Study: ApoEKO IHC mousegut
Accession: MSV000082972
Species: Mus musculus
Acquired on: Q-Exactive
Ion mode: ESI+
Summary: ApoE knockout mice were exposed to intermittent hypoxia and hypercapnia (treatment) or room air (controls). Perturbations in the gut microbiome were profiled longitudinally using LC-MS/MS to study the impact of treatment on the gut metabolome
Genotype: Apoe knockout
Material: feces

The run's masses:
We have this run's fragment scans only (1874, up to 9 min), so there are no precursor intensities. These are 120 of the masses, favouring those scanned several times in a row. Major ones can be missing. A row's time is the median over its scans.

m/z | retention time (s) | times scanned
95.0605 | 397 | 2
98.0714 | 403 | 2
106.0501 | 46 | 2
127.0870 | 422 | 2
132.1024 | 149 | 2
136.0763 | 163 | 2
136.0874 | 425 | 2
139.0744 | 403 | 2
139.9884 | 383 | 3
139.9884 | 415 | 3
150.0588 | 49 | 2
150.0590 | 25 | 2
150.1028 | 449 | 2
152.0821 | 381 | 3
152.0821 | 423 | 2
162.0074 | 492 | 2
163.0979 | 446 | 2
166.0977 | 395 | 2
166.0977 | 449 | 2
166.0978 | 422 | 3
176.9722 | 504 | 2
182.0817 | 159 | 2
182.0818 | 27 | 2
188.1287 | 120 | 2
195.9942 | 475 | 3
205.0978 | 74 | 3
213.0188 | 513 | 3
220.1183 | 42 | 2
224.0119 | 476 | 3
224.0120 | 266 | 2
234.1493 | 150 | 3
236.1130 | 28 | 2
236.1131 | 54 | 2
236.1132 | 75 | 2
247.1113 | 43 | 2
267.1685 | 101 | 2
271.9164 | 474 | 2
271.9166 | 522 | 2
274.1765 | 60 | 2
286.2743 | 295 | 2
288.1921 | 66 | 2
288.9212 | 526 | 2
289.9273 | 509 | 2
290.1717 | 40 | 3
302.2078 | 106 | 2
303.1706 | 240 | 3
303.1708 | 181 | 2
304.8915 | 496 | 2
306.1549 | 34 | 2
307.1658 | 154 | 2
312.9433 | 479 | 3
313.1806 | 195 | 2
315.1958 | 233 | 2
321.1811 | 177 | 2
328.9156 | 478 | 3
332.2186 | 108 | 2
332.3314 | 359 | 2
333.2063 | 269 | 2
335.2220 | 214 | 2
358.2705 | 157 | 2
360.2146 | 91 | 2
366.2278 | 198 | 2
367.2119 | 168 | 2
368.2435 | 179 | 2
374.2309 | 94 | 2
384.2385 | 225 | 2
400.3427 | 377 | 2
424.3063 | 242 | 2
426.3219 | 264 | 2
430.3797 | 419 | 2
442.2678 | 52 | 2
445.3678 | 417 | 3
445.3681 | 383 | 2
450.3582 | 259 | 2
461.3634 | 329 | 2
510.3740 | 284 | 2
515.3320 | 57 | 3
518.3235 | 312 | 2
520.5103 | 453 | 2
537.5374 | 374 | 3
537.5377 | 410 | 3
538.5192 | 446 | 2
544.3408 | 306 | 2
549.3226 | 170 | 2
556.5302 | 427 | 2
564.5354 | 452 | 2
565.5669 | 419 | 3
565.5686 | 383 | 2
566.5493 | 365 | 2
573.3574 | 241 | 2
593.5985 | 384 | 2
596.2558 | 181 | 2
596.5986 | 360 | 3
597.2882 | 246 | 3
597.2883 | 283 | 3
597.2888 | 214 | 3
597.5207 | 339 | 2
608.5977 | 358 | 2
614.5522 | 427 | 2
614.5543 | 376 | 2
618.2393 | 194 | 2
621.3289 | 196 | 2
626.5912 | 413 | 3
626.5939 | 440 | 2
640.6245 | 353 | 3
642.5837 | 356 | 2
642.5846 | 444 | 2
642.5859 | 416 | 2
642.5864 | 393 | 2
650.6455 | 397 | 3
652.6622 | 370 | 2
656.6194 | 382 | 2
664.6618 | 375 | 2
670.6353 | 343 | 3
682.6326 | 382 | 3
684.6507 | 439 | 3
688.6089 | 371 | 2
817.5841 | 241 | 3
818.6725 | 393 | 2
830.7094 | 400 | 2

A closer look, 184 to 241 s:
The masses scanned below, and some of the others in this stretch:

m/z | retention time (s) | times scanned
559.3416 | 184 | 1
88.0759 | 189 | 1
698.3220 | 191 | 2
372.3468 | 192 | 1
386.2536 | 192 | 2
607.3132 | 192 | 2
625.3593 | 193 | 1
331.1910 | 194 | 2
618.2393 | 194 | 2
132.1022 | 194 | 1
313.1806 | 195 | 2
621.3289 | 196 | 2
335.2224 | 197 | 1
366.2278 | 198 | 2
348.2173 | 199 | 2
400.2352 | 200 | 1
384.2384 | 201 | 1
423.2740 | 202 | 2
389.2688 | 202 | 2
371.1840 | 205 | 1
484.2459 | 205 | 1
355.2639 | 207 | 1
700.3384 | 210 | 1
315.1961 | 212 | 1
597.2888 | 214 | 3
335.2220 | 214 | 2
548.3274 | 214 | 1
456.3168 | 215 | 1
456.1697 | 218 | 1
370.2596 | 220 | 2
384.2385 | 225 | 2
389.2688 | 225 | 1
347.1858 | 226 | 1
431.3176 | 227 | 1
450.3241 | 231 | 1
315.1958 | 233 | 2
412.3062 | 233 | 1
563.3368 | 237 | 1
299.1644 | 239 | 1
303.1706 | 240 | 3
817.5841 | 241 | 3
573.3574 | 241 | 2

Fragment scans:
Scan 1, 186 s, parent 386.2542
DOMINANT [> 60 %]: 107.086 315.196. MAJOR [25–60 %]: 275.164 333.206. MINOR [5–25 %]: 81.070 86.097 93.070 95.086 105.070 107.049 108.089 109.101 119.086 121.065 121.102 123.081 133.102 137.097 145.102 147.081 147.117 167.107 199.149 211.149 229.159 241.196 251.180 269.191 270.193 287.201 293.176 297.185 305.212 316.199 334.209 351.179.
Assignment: Likely formula C20H32O6 ([M+NH4]+, ion C20H36NO6+). Class: Prenol lipids.

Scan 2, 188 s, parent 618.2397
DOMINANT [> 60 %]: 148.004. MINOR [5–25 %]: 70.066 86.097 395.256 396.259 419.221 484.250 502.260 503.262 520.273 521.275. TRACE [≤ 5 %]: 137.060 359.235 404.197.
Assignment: Likely formula C26H45NO10S2 ([M+Na]+, ion C26H45NNaO10S2+). Class: Steroids and steroid derivatives.

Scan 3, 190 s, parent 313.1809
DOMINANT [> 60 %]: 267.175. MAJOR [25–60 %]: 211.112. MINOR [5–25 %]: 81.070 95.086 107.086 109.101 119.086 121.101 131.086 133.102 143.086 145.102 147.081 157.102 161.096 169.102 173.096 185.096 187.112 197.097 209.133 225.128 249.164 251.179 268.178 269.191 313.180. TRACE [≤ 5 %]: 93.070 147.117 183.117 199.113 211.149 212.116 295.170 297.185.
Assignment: Ion formula C20H25O3+; adduct and structure open.

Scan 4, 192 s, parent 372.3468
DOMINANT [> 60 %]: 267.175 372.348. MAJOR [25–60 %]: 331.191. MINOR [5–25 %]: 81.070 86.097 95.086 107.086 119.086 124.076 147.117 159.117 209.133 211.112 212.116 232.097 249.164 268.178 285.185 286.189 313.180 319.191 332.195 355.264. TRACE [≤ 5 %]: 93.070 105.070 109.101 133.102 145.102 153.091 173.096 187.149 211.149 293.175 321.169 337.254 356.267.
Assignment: Low-mass fragments fit 159.117 C12H15+, 124.076 C7H10NO+, 95.086 C7H11+, 86.097 C5H12N+, 81.070 C6H9+.

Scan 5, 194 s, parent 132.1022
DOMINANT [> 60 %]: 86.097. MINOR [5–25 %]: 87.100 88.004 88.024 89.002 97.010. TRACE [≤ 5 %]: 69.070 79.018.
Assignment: Likely formula C6H13NO2 ([M+H]+, ion C6H14NO2+). Class: Carboxylic acids and derivatives.
Chance of each structure for C6H13NO2 [M+H]+:
- Leucine, CC(C)CC(N)C(=O)O 7%
- Isoleucine, CCC(C)C(N)C(=O)O 6%
- Norleucine, CCCCC(N)C(=O)O 4%
- other 83%

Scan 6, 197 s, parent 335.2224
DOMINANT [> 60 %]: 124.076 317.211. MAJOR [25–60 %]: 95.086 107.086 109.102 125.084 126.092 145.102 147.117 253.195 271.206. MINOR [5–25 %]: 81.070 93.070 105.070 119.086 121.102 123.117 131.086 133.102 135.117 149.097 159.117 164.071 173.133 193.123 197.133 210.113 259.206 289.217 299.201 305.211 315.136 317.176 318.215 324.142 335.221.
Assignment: Ion formula C20H31O4+; adduct and structure open.
Chance of each structure for C20H30O4 [M+H]+:
- C=CC1(C)CC(O)C2(CCC3C(C)(C(=O)O)CCCC3(C)C2=O)C1 27%
- Agathic acid, C=C1CCC2C(C)(C(=O)O)CCCC2(C)C1CCC(C)=CC(=O)O 13%
- other 60%

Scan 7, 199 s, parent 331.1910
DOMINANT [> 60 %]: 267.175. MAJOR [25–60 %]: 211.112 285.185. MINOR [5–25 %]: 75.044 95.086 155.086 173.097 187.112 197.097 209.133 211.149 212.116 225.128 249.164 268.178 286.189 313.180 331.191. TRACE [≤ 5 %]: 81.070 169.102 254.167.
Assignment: Ion formula C20H27O4+; adduct and structure open. Class: Prenol lipids.

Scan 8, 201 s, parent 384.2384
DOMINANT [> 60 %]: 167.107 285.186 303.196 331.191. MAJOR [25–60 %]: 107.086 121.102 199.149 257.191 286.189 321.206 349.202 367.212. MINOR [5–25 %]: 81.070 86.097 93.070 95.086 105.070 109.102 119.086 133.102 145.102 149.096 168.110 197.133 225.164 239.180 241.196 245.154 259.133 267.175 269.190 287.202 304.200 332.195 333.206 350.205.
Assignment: Ion formula C20H34NO6+; adduct and structure open.

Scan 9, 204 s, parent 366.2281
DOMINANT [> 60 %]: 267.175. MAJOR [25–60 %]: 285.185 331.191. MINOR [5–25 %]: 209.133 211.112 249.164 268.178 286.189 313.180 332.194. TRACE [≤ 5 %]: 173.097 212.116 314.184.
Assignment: Likely formula C20H28O5 ([M+NH4]+, ion C20H32NO5+). Class: Prenol lipids.

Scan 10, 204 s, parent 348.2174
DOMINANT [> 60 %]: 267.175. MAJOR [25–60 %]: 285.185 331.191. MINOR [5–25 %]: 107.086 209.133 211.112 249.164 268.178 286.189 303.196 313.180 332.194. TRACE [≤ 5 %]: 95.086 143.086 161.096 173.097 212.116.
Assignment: Likely formula C20H26O4 ([M+NH4]+, ion C20H30NO4+).
Chance of each structure for C20H26O4 [M+NH4]+:
- C=C(CO)c1ccc2c(c1)C(O)CC1C(C)(C(=O)O)CCCC21C 7%
- 15-Hydroxy-7-oxodehydroabietic acid, CC(C)(O)c1ccc2c(c1)C(=O)CC1C(C)(C(=O)O)CCCC21C 3%
- other 90%

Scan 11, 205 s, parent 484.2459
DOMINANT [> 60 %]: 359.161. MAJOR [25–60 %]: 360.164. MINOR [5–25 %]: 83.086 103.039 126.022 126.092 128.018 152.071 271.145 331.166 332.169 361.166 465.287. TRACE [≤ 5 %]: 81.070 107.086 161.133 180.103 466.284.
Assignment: Ion formula C26H34N3O6+; adduct and structure open. Class: Tetrapyrroles and derivatives.

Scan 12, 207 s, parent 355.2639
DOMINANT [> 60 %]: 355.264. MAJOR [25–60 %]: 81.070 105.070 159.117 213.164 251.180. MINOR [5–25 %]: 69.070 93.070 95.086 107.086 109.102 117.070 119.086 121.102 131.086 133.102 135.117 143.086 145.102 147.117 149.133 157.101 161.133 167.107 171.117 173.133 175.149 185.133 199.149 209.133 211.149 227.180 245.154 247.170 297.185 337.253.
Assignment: Ion formula C24H35O2+; adduct and structure open. Class: Steroids and steroid derivatives.

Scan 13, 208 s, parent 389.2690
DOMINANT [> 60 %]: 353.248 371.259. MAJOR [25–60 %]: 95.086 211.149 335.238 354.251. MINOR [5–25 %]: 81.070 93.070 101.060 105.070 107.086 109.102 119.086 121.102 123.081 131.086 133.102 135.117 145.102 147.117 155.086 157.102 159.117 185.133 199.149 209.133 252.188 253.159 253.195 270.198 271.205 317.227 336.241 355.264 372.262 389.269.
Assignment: Ion formula C24H37O4+; adduct and structure open. Class: Steroids and steroid derivatives.

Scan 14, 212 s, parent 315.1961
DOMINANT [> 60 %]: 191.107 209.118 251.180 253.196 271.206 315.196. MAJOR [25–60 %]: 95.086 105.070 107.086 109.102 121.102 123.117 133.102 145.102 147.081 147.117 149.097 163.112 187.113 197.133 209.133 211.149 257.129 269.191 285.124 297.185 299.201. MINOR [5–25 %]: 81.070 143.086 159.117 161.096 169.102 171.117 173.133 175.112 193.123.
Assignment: Ion formula C20H27O3+; adduct and structure open.

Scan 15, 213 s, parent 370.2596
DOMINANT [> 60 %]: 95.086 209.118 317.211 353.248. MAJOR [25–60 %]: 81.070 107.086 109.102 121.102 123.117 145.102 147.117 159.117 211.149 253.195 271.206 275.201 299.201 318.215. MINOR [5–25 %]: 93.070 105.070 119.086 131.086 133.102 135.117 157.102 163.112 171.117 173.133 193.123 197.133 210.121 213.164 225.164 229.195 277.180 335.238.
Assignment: Likely formula C20H32O5 ([M+NH4]+, ion C20H36NO5+).

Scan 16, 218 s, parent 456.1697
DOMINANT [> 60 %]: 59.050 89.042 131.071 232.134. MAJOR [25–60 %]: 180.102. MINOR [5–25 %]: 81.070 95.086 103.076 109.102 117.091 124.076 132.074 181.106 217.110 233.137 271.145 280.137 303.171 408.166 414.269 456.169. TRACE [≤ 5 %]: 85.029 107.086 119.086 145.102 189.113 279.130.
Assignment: Low-mass fragments fit 131.071 C6H11O3+, 117.091 C6H13O2+, 103.076 C5H11O2+, 95.086 C7H11+, 59.050 C3H7O+.

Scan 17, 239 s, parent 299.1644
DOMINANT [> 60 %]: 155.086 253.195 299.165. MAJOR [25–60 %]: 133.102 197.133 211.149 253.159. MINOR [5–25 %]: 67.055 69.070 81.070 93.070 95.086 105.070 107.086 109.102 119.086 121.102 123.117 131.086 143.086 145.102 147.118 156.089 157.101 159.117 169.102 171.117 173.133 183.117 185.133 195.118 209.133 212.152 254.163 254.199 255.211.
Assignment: Neutral losses: CH2O2 to 253.159. Ion formula C19H23O3+; adduct and structure open.
Chance of each structure for C19H22O3 [M+H]+:
- CC(=O)c1ccc2c(c1)C1C(=O)OCC3(C)CCCC2(C)C13 7%
- CC(C)c1ccc2c(c1)C(=O)CC1C3(C)CCCC21OC3=O 4%
- other 89%

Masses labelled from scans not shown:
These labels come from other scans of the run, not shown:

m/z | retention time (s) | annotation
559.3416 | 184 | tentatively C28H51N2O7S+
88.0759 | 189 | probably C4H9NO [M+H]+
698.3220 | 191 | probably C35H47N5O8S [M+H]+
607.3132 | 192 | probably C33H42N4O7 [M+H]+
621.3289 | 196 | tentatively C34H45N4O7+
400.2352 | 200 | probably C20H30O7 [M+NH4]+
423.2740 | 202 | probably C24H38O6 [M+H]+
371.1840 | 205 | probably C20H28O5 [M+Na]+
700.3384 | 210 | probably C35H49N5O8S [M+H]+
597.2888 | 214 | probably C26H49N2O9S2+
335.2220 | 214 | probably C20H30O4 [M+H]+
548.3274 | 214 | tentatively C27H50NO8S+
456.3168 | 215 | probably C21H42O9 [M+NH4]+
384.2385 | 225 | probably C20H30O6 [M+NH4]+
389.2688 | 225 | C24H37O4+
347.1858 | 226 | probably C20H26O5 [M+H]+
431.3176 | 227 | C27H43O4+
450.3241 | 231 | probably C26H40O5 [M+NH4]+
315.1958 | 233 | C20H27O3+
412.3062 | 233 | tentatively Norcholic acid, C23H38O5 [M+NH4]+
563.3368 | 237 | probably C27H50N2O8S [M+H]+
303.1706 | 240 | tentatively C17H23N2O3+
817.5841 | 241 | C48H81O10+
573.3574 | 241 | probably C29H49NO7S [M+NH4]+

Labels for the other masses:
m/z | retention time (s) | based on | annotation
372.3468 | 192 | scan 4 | not assigned
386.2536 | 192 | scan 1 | probably C20H32O6 [M+NH4]+
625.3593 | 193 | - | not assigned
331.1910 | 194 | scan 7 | C20H27O4+
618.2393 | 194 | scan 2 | probably C26H45NO10S2 [M+Na]+
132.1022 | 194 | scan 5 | probably C6H13NO2 [M+H]+
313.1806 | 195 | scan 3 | C20H25O3+
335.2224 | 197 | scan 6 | C20H31O4+
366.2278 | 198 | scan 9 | probably C20H28O5 [M+NH4]+
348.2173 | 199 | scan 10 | probably C20H26O4 [M+NH4]+
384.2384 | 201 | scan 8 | C20H34NO6+
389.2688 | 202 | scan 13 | C24H37O4+
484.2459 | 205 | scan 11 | C26H34N3O6+
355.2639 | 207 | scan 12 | C24H35O2+
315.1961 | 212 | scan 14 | C20H27O3+
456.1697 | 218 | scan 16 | not assigned
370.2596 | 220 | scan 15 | probably C20H32O5 [M+NH4]+
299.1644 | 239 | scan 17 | C19H23O3+